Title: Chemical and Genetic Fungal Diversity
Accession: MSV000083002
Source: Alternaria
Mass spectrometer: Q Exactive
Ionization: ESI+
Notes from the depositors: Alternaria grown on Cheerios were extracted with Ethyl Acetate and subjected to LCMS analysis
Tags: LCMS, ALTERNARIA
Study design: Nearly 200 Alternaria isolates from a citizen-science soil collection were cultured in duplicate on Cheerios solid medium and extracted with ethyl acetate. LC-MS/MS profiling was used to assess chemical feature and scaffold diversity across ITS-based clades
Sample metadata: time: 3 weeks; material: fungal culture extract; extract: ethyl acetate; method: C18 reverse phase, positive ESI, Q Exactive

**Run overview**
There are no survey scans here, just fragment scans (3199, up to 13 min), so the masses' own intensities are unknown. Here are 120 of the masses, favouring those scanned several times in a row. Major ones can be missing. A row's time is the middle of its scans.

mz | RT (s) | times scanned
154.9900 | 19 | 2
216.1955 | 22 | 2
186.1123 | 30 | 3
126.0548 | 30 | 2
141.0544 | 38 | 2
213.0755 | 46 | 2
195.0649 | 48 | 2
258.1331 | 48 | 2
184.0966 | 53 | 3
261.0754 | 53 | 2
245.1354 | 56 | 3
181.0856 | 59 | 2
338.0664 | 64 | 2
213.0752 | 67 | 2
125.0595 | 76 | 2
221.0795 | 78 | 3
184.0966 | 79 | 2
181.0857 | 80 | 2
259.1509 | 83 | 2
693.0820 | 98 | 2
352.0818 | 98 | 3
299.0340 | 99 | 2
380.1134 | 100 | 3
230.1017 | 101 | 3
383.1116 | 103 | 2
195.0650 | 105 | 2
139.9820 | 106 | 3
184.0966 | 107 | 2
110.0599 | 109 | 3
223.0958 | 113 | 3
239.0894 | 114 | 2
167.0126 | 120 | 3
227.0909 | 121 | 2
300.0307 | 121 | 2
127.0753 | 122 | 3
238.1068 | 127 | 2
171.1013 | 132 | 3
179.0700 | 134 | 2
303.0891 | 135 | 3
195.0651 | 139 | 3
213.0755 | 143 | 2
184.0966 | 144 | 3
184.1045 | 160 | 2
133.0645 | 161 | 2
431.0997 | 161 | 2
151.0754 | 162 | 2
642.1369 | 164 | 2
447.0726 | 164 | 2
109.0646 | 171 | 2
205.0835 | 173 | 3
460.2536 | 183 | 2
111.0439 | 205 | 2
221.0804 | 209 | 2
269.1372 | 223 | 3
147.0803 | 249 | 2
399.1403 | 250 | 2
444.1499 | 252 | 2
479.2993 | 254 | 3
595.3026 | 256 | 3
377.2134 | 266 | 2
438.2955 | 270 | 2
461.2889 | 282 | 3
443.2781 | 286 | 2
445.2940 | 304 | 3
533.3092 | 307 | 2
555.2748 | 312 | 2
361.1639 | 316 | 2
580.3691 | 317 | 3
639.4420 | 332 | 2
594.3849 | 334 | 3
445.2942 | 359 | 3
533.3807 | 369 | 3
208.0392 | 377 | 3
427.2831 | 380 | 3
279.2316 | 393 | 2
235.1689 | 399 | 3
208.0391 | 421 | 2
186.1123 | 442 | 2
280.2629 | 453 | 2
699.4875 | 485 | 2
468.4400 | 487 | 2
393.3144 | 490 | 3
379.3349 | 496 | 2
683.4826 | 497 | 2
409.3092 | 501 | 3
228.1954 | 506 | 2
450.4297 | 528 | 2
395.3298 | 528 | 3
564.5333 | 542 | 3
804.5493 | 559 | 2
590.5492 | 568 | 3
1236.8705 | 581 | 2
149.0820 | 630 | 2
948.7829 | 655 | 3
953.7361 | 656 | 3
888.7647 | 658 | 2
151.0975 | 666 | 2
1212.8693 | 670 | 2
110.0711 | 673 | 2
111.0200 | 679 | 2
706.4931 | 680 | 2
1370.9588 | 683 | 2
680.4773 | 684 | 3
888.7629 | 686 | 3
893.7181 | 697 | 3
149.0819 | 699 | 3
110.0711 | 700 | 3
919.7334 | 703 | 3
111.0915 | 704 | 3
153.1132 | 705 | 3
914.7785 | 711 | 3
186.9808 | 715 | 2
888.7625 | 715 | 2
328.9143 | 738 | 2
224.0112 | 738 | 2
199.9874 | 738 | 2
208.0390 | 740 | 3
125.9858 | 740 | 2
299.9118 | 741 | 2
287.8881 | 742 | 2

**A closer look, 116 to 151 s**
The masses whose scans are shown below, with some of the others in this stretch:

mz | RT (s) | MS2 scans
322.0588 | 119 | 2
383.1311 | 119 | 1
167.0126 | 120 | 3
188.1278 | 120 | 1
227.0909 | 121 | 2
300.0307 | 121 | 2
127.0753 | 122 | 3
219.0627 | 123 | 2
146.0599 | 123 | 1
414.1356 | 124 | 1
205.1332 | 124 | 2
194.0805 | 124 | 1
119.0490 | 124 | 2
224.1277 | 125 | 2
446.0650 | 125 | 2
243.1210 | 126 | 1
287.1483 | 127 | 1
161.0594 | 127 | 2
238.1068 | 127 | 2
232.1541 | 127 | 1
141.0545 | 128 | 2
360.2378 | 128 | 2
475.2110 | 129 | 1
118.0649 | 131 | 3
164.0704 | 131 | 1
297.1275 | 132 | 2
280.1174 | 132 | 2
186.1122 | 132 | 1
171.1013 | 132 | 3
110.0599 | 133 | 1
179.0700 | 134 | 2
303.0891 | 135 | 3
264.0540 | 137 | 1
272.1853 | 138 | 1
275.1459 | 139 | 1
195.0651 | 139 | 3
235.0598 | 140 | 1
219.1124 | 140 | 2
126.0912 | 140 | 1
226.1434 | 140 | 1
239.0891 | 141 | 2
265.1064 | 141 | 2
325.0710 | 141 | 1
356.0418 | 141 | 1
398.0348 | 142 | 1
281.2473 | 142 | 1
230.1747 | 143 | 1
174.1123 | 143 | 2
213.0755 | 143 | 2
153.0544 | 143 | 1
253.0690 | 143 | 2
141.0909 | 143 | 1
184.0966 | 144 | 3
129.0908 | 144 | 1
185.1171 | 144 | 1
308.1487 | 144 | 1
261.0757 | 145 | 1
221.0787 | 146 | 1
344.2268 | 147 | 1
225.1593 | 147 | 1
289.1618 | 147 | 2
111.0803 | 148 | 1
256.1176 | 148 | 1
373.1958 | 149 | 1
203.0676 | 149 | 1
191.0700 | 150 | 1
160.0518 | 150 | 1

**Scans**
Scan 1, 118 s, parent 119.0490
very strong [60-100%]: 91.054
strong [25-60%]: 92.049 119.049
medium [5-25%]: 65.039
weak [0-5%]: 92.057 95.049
Composition C8H7O+; not identified further.
Annotated peaks: 65.039 = C5H5+ loss of C3H2O; 91.054 = C7H7+ loss of CO; 119.049 = C8H7O+ precursor

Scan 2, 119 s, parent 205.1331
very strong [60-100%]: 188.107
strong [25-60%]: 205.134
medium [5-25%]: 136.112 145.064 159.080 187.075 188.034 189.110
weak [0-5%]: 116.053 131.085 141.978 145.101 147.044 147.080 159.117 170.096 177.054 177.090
Composition C12H17N2O+; not identified further.
Annotated peaks: 136.112 = C9H14N+ loss of C3H3NO; 145.064 = C10H9O+ loss of C2H8N2; 159.080 = C11H11O+ loss of CH6N2; 188.107 = C12H14NO+ loss of NH3; 205.134 = C12H17N2O+ precursor

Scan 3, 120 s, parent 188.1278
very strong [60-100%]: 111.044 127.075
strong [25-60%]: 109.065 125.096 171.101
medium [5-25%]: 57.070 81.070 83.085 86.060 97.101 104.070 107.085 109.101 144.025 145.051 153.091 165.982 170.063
C9H18NO3+; most likely C9H14O3 as [M+NH4]+. No structure assigned.
Annotated peaks: 57.070 = C4H9+; 81.070 = C6H9+; 83.085 = C6H11+; 97.101 = C7H13+ loss of C2H5NO3; 107.085 = C8H11+; 109.065 = C7H9O+; 109.101 = C8H13+ loss of CH5NO3; 111.044 = C6H7O2+; 125.096 = C8H13O+ loss of CH5NO2; 127.075 = C7H11O2+ loss of C2H7NO; 153.091 = C9H13O2+ loss of H2O + NH3; 171.101 = C9H15O3+ loss of NH3

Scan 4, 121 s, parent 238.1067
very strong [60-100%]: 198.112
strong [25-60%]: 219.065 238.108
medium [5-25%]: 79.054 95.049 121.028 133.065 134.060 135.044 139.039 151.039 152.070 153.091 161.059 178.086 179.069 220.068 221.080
Composition C12H16NO4+; not identified further.
Annotated peaks: 79.054 = C6H7+; 95.049 = C6H7O+; 121.028 = C7H5O2+; 133.065 = C9H9O+; 134.060 = C8H8NO+; 135.044 = C8H7O2+; 139.039 = C7H7O3+ loss of C5H9NO; 151.039 = C8H7O3+ loss of C4H9NO; 152.070 = C8H10NO2+ loss of C4H6O2; 153.091 = C9H13O2+ loss of C3H3NO2; 161.059 = C10H9O2+ loss of C2H7NO2; 178.086 = C10H12NO2+ loss of C2H4O2; 179.069 = C10H11O3+ loss of C2H5NO; 221.080 = C12H13O4+ loss of NH3; 238.108 = C12H16NO4+ precursor

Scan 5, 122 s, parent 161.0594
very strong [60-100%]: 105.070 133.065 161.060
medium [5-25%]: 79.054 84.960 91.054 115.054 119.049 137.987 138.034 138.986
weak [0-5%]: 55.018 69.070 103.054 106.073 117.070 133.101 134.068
Composition C10H9O2+; not identified further.
Annotated peaks: 55.018 = C3H3O+; 79.054 = C6H7+ loss of C4H2O2; 91.054 = C7H7+ loss of C3H2O2; 103.054 = C8H7+ loss of C2H2O2; 105.070 = C8H9+ loss of C2O2; 115.054 = C9H7+ loss of CH2O2; 117.070 = C9H9+ loss of CO2; 119.049 = C8H7O+ loss of C2H2O; 133.065 = C9H9O+ loss of CO; 161.060 = C10H9O2+ precursor

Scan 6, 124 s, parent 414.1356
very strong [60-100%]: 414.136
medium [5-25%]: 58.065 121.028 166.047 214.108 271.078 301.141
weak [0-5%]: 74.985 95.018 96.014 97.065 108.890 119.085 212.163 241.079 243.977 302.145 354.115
C16H25NNaO10+; most likely C16H25NO10 as [M+Na]+. No structure assigned. A better scan would help confirm this.
Annotated peaks: 58.065 = C3H8N+; 74.985 = C3NaO+; 97.065 = C6H9O+; 119.085 = C9H11+; 121.028 = C7H5O2+; 166.047 = C6H9NNaO3+; 214.108 = C10H16NO4+; 271.078 = C10H16NaO7+; 354.115 = C14H21NNaO8+ loss of C2H4O2; 414.136 = C16H25NNaO10+ precursor

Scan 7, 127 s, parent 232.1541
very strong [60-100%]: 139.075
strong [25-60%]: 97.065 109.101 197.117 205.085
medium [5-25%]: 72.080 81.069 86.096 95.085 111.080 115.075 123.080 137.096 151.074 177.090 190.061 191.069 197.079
C11H22NO4+; most likely C11H18O4 as [M+NH4]+. No structure assigned.
Annotated peaks: 81.069 = C6H9+; 95.085 = C7H11+; 97.065 = C6H9O+; 109.101 = C8H13+; 111.080 = C7H11O+; 115.075 = C6H11O2+; 123.080 = C8H11O+; 137.096 = C9H13O+; 139.075 = C8H11O2+; 151.074 = C9H11O2+; 197.117 = C11H17O3+ loss of H2O + NH3

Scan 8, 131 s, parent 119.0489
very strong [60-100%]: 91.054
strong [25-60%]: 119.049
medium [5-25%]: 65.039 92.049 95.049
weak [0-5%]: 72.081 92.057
Composition C8H7O+; not identified further.
Annotated peaks: 65.039 = C5H5+ loss of C3H2O; 91.054 = C7H7+ loss of CO; 119.049 = C8H7O+ precursor

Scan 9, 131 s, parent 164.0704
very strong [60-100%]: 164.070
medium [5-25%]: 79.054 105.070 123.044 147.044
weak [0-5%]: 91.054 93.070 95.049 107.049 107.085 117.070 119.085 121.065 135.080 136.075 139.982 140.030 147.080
Ion formula probably C9H10NO2+.
Annotated peaks: 79.054 = C6H7+ loss of C3H3NO2; 91.054 = C7H7+ loss of C2H3NO2; 93.070 = C7H9+ loss of C2HNO2; 95.049 = C6H7O+ loss of C3H3NO; 105.070 = C8H9+ loss of CHNO2; 107.049 = C7H7O+ loss of C2H3NO; 121.065 = C8H9O+ loss of HNCO; 123.044 = C7H7O2+ loss of C2H3N; 136.075 = C8H10NO+ loss of CO; 147.044 = C9H7O2+ loss of NH3; 164.070 = C9H10NO2+ precursor

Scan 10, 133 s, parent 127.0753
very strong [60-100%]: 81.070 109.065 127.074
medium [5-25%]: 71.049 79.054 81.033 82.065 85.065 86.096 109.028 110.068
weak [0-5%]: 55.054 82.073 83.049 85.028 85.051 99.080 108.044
C7H11O2+; most likely C7H10O2 as [M+H]+. No structure assigned.
Annotated peaks: 71.049 = C4H7O+ loss of C3H4O; 79.054 = C6H7+ loss of CH4O2; 81.033 = C5H5O+ loss of C2H6O; 81.070 = C6H9+ loss of CH2O2; 85.028 = C4H5O2+ loss of C3H6; 85.065 = C5H9O+ loss of C2H2O; 99.080 = C6H11O+ loss of CO; 109.065 = C7H9O+ loss of H2O; 127.074 = C7H11O2+ precursor
Possible structures for C7H10O2 [M+H]+ (probability): CC1CC(C)C(=O)C1=O 8%; 1-Cyclohexene-1-carboxylic acid, O=C(O)C1=CCCCC1 8%; 3,4-Dimethyl-1,2-cyclopentanedione, CC1CC(=O)C(=O)C1C 5%; 3-Methyl-1,2-cyclohexanedione, CC1CCCC(=O)C1=O 5%; 3,3-dimethylcyclopentane-1,2-dione, CC1(C)CCC(=O)C1=O 3%; not listed 71%

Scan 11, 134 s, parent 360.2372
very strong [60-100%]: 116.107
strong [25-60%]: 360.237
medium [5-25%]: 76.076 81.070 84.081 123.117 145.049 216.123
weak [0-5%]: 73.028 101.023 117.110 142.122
Composition C18H34NO6+; not identified further.
Annotated peaks: 76.076 = C3H10NO+; 81.070 = C6H9+; 84.081 = C5H10N+; 116.107 = C6H14NO+; 123.117 = C9H15+; 142.122 = C8H16NO+; 145.049 = C6H9O4+; 216.123 = C10H18NO4+; 360.237 = C18H34NO6+ precursor

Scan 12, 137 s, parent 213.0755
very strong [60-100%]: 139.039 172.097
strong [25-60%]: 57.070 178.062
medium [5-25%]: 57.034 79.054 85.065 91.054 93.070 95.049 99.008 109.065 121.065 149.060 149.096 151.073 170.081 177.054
Composition C10H13O5+; not identified further.
Annotated peaks: 57.034 = C3H5O+; 57.070 = C4H9+; 79.054 = C6H7+; 85.065 = C5H9O+; 91.054 = C7H7+; 93.070 = C7H9+; 95.049 = C6H7O+; 99.008 = C4H3O3+; 109.065 = C7H9O+; 121.065 = C8H9O+ loss of C2H4O4; 139.039 = C7H7O3+ loss of C3H6O2; 149.060 = C9H9O2+ loss of CH2O2 + H2O; 177.054 = C10H9O3+ loss of 2 H2O; 178.062 = C10H10O3+•

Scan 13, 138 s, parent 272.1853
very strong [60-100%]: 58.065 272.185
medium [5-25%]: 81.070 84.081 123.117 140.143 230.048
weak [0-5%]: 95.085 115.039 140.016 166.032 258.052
C14H26NO4+; most likely C14H25NO4 as [M+H]+. No structure assigned. Likely class: Fatty Acyls.
Annotated peaks: 58.065 = C3H8N+; 81.070 = C6H9+; 84.081 = C5H10N+; 115.039 = C5H7O3+; 123.117 = C9H15+; 140.143 = C9H18N+; 272.185 = C14H26NO4+ precursor
Possible structures for C14H25NO4 [M+H]+ (probability): COC(=O)CCC(=O)OC1CC(C)(C)NC(C)(C)C1 25%; CC1(C)CC(OC(=O)CCCC(=O)O)CC(C)(C)N1 23%; CC(CC(=O)OC1CC(C)(C)NC(C)(C)C1)C(=O)O 4%; not listed 48%

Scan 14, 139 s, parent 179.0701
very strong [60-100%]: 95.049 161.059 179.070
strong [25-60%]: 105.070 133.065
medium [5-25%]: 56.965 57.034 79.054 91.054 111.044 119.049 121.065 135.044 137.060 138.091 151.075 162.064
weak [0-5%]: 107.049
Composition C10H11O3+; not identified further.
Annotated peaks: 57.034 = C3H5O+; 79.054 = C6H7+; 91.054 = C7H7+ loss of C3H4O3; 95.049 = C6H7O+ loss of C4H4O2; 105.070 = C8H9+ loss of C2H2O3; 107.049 = C7H7O+ loss of C3H4O2; 111.044 = C6H7O2+ loss of C4H4O; 119.049 = C8H7O+ loss of C2H4O2; 121.065 = C8H9O+ loss of C2H2O2; 133.065 = C9H9O+ loss of CH2O2; 135.044 = C8H7O2+ loss of C2H4O; 137.060 = C8H9O2+ loss of C2H2O; 151.075 = C9H11O2+ loss of CO; 161.059 = C10H9O2+ loss of H2O; 179.070 = C10H11O3+ precursor

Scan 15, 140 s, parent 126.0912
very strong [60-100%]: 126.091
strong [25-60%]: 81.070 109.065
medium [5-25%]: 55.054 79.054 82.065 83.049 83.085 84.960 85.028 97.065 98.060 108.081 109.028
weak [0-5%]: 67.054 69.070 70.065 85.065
Composition C7H12NO+; not identified further.
Annotated peaks: 55.054 = C4H7+ loss of C3H5NO; 67.054 = C5H7+ loss of C2H5NO; 69.070 = C5H9+ loss of C2H3NO; 70.065 = C4H8N+ loss of C3H4O; 79.054 = C6H7+ loss of CH5NO; 81.070 = C6H9+ loss of CH3NO; 82.065 = C5H8N+ loss of C2H4O; 83.049 = C5H7O+ loss of C2H5N; 83.085 = C6H11+ loss of HNCO; 85.065 = C5H9O+ loss of C2H3N; 97.065 = C6H9O+ loss of CH3N; 98.060 = C5H8NO+ loss of C2H4; 108.081 = C7H10N+ loss of H2O; 109.065 = C7H9O+ loss of NH3; 126.091 = C7H12NO+ precursor

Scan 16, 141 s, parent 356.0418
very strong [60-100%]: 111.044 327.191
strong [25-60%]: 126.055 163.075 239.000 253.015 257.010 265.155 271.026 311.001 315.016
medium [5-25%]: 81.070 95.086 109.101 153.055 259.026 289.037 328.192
Small ions: 153.055 C8H9O3+, 126.055 C6H8NO2+, 111.044 C6H7O2+, 109.101 C8H13+, 95.086 C7H11+, 81.070 C6H9+.

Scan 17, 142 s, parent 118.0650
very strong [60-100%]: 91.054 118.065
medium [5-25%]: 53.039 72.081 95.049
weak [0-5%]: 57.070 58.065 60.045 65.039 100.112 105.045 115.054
Composition C8H8N+; not identified further.
Annotated peaks: 53.039 = C4H5+ loss of C4H3N; 65.039 = C5H5+ loss of C3H3N; 91.054 = C7H7+ loss of HCN; 118.065 = C8H8N+ precursor

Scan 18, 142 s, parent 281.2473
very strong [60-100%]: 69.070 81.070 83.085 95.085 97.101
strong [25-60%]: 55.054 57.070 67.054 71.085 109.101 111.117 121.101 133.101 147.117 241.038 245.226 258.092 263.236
Lipid FA 18:2 (C18H32O2, [M+H]+), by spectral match. (fatty acid).
Annotated peaks: 57.070 = C4H9+; 67.054 = C5H7+; 69.070 = C5H9+; 71.085 = C5H11+; 81.070 = C6H9+; 83.085 = C6H11+; 95.085 = C7H11+; 97.101 = C7H13+; 109.101 = C8H13+; 111.117 = C8H15+; 121.101 = C9H13+; 133.101 = C10H13+; 147.117 = C11H15+; 245.226 = C18H29+ loss of 2 H2O; 263.236 = C18H31O+ loss of H2O

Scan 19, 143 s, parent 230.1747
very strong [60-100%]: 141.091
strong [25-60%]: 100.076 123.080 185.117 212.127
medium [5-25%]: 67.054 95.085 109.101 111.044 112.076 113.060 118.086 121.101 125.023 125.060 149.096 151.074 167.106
Composition C12H24NO3+; not identified further.
Annotated peaks: 67.054 = C5H7+; 95.085 = C7H11+; 109.101 = C8H13+; 111.044 = C6H7O2+; 113.060 = C6H9O2+; 121.101 = C9H13+; 123.080 = C8H11O+; 125.060 = C7H9O2+; 141.091 = C8H13O2+ loss of C4H11NO; 149.096 = C10H13O+; 167.106 = C10H15O2+; 185.117 = C10H17O3+ loss of C2H7N

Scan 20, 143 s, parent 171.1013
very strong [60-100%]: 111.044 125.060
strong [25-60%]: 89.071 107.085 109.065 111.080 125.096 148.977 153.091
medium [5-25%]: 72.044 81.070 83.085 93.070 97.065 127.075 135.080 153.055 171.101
Composition C9H15O3+; not identified further.
Annotated peaks: 81.070 = C6H9+ loss of C3H6O3; 83.085 = C6H11+ loss of C3H4O3; 93.070 = C7H9+ loss of C2H6O3; 97.065 = C6H9O+ loss of C3H6O2; 107.085 = C8H11+ loss of CH2O2 + H2O; 109.065 = C7H9O+ loss of C2H6O2; 111.044 = C6H7O2+ loss of C3H8O; 111.080 = C7H11O+ loss of C2H4O2; 125.060 = C7H9O2+ loss of C2H6O; 125.096 = C8H13O+ loss of CH2O2; 127.075 = C7H11O2+ loss of C2H4O; 135.080 = C9H11O+ loss of 2 H2O; 153.091 = C9H13O2+ loss of H2O; 171.101 = C9H15O3+ precursor

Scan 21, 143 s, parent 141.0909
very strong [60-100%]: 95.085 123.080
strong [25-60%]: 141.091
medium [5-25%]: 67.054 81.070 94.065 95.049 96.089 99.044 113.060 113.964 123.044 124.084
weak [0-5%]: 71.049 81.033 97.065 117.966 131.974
Composition C8H13O2+; not identified further.
Annotated peaks: 67.054 = C5H7+ loss of C3H6O2; 81.070 = C6H9+ loss of C2H4O2; 95.049 = C6H7O+ loss of C2H6O; 95.085 = C7H11+ loss of CH2O2; 97.065 = C6H9O+ loss of C2H4O; 99.044 = C5H7O2+ loss of C3H6; 113.060 = C6H9O2+ loss of C2H4; 123.080 = C8H11O+ loss of H2O; 141.091 = C8H13O2+ precursor

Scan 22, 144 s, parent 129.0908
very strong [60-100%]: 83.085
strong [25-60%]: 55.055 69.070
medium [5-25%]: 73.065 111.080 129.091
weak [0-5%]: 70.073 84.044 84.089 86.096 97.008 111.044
C7H13O2+; most likely C7H12O2 as [M+H]+. No structure assigned. Likely class: Lactones.
Annotated peaks: 55.055 = C4H7+ loss of C3H6O2; 69.070 = C5H9+ loss of C2H4O2; 73.065 = C4H9O+ loss of C3H4O; 83.085 = C6H11+ loss of CH2O2; 111.080 = C7H11O+ loss of H2O; 129.091 = C7H13O2+ precursor
Possible structures for C7H12O2 [M+H]+ (probability): CCC1CCCC(=O)O1 4%; 4-butan-2-yloxetan-2-one, CCC(C)C1CC(=O)O1 4%; CC1CCC(=O)OC1C 4%; not listed 88%

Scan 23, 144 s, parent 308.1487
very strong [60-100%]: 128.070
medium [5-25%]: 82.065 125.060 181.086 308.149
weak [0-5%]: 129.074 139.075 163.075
Composition C16H22NO5+; not identified further.
Annotated peaks: 82.065 = C5H8N+; 125.060 = C7H9O2+; 128.070 = C6H10NO2+; 181.086 = C10H13O3+; 308.149 = C16H22NO5+ precursor

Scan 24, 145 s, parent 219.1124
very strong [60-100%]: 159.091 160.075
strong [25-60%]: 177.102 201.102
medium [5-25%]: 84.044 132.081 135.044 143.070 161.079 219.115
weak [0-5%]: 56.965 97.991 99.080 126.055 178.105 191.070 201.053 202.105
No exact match. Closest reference: C5:0 Serotonin, CCCCC(=O)NCCc1c[nH]c2ccc(O)cc12 ([M+H]+ 261.1598), shifted by -42.0470 (-C3H6). So [M+H]+ of C12H14N2O2. The formula is firmer than the structure.
Annotated peaks: 132.081 = C9H10N+ loss of C3H5NO2; 159.091 = C10H11N2+ loss of C2H4O2; 160.075 = C10H10NO+ loss of C2H5NO; 177.102 = C10H13N2O+ loss of C2H2O; 201.102 = C12H13N2O+ loss of H2O; 219.115 = C12H15N2O2+ precursor

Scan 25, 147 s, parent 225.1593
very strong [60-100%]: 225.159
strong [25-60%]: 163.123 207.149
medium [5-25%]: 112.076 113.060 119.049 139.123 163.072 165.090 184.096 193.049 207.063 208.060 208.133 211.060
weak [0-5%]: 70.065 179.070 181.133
Ion formula probably C12H21N2O2+.
Annotated peaks: 70.065 = C4H8N+; 112.076 = C6H10NO+; 113.060 = C6H9O2+; 119.049 = C8H7O+; 139.123 = C8H15N2+ loss of C4H6O2; 163.123 = C10H15N2+ loss of C2H6O2; 165.090 = C10H13O2+ loss of C2H8N2; 181.133 = C10H17N2O+ loss of C2H4O; 207.149 = C12H19N2O+ loss of H2O; 208.133 = C12H18NO2+ loss of NH3; 225.159 = C12H21N2O2+ precursor

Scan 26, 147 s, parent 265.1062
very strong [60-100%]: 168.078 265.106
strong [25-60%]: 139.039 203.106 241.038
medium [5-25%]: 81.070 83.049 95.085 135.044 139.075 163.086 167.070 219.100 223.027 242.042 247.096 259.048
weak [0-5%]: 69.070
Composition C14H17O5+; not identified further.
Annotated peaks: 69.070 = C5H9+; 81.070 = C6H9+; 83.049 = C5H7O+; 95.085 = C7H11+; 135.044 = C8H7O2+; 139.039 = C7H7O3+; 139.075 = C8H11O2+; 167.070 = C9H11O3+ loss of C5H6O2; 168.078 = C9H12O3+•; 203.106 = C13H15O2+ loss of CH2O3; 219.100 = C13H15O3+ loss of CH2O2; 247.096 = C14H15O4+ loss of H2O; 265.106 = C14H17O5+ precursor

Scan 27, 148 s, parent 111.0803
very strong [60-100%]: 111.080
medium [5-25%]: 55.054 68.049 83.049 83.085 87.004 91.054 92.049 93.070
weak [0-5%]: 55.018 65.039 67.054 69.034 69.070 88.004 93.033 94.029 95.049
Composition C7H11O+; not identified further.
Annotated peaks: 55.018 = C3H3O+ loss of C4H8; 55.054 = C4H7+ loss of C3H4O; 65.039 = C5H5+ loss of C2H6O; 67.054 = C5H7+ loss of C2H4O; 69.034 = C4H5O+ loss of C3H6; 69.070 = C5H9+ loss of C2H2O; 83.049 = C5H7O+ loss of C2H4; 83.085 = C6H11+ loss of CO; 93.070 = C7H9+ loss of H2O; 95.049 = C6H7O+ loss of CH4; 111.080 = C7H11O+ precursor

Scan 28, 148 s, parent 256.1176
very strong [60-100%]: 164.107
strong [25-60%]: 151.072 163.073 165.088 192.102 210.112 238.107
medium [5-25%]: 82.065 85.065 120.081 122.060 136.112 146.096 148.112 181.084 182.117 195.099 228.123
C12H18NO5+; most likely C12H17NO5 as [M+H]+. No structure assigned.
Annotated peaks: 82.065 = C5H8N+; 85.065 = C5H9O+; 120.081 = C8H10N+; 122.060 = C7H8NO+; 136.112 = C9H14N+; 146.096 = C10H12N+; 148.112 = C10H14N+; 164.107 = C10H14NO+ loss of C2H4O4; 182.117 = C10H16NO2+ loss of C2H2O3; 192.102 = C11H14NO2+ loss of CH2O2 + H2O; 210.112 = C11H16NO3+ loss of CH2O2; 228.123 = C11H18NO4+ loss of CO; 238.107 = C12H16NO4+ loss of H2O

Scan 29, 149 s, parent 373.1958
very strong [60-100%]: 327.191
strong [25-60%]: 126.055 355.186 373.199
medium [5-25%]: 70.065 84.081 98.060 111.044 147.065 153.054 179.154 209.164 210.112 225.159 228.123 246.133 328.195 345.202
C17H29N2O7+; most likely C17H28N2O7 as [M+H]+. No structure assigned.
Annotated peaks: 70.065 = C4H8N+; 84.081 = C5H10N+; 98.060 = C5H8NO+; 111.044 = C6H7O2+; 126.055 = C6H8NO2+; 147.065 = C6H11O4+; 153.054 = C8H9O3+; 179.154 = C11H19N2+; 209.164 = C12H21N2O+; 210.112 = C11H16NO3+; 225.159 = C12H21N2O2+; 228.123 = C11H18NO4+; 246.133 = C11H20NO5+; 327.191 = C16H27N2O5+ loss of CH2O2; 345.202 = C16H29N2O6+ loss of CO; 355.186 = C17H27N2O6+ loss of H2O; 373.199 = C17H29N2O7+ precursor

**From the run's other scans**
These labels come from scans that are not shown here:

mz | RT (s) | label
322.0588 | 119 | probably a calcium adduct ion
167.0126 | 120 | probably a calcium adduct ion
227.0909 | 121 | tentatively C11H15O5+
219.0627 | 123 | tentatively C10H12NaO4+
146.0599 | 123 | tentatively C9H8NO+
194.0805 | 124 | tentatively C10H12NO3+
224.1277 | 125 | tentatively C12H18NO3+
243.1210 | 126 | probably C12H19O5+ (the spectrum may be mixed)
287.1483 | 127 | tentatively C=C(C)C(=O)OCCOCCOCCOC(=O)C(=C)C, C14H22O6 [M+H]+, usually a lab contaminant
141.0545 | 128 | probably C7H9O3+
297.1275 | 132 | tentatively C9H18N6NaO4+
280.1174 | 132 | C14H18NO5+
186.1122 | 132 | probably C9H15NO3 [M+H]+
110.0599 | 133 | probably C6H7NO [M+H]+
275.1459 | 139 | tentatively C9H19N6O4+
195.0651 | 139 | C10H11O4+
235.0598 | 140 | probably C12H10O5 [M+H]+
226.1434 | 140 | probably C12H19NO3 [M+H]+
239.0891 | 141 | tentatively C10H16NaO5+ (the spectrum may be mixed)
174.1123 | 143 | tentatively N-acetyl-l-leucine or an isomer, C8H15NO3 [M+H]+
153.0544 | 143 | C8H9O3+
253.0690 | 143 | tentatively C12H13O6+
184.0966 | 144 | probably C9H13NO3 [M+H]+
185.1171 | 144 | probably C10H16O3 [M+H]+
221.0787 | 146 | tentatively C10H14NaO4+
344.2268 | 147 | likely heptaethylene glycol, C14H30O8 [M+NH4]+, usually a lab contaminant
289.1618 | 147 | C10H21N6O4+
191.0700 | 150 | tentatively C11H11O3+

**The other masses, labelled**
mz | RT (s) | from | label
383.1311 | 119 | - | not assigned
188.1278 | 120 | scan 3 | probably C9H14O3 [M+NH4]+
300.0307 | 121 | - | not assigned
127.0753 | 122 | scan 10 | probably C7H10O2 [M+H]+
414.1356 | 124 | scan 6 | probably C16H25NO10 [M+Na]+
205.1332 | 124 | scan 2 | C12H17N2O+
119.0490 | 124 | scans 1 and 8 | C8H7O+
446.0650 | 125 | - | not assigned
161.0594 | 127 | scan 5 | C10H9O2+
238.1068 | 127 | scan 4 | C12H16NO4+
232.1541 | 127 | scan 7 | probably C11H18O4 [M+NH4]+
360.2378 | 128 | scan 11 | C18H34NO6+
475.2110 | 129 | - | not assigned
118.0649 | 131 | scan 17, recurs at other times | C8H8N+ (perhaps background, or a peak's tail)
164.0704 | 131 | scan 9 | tentatively C9H10NO2+
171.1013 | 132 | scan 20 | C9H15O3+
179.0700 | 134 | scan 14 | C10H11O3+
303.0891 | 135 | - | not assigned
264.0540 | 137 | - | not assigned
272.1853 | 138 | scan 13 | probably C14H25NO4 [M+H]+
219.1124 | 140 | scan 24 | probably C12H14N2O2 [M+H]+
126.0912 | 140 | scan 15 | C7H12NO+
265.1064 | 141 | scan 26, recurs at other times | C14H17O5+ (perhaps background, or a peak's tail)
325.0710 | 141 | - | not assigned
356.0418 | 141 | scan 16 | not assigned
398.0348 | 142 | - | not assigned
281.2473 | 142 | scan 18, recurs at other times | putatively FA 18:2, C18H32O2 [M+H]+ (perhaps background, or a peak's tail)
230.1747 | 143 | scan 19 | C12H24NO3+
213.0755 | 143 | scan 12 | C10H13O5+
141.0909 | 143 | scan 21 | C8H13O2+
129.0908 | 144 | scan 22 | probably C7H12O2 [M+H]+
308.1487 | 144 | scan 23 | C16H22NO5+
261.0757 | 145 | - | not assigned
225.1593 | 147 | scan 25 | tentatively C12H21N2O2+
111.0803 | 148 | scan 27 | C7H11O+
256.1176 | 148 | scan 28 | probably C12H17NO5 [M+H]+
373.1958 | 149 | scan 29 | probably C17H28N2O7 [M+H]+
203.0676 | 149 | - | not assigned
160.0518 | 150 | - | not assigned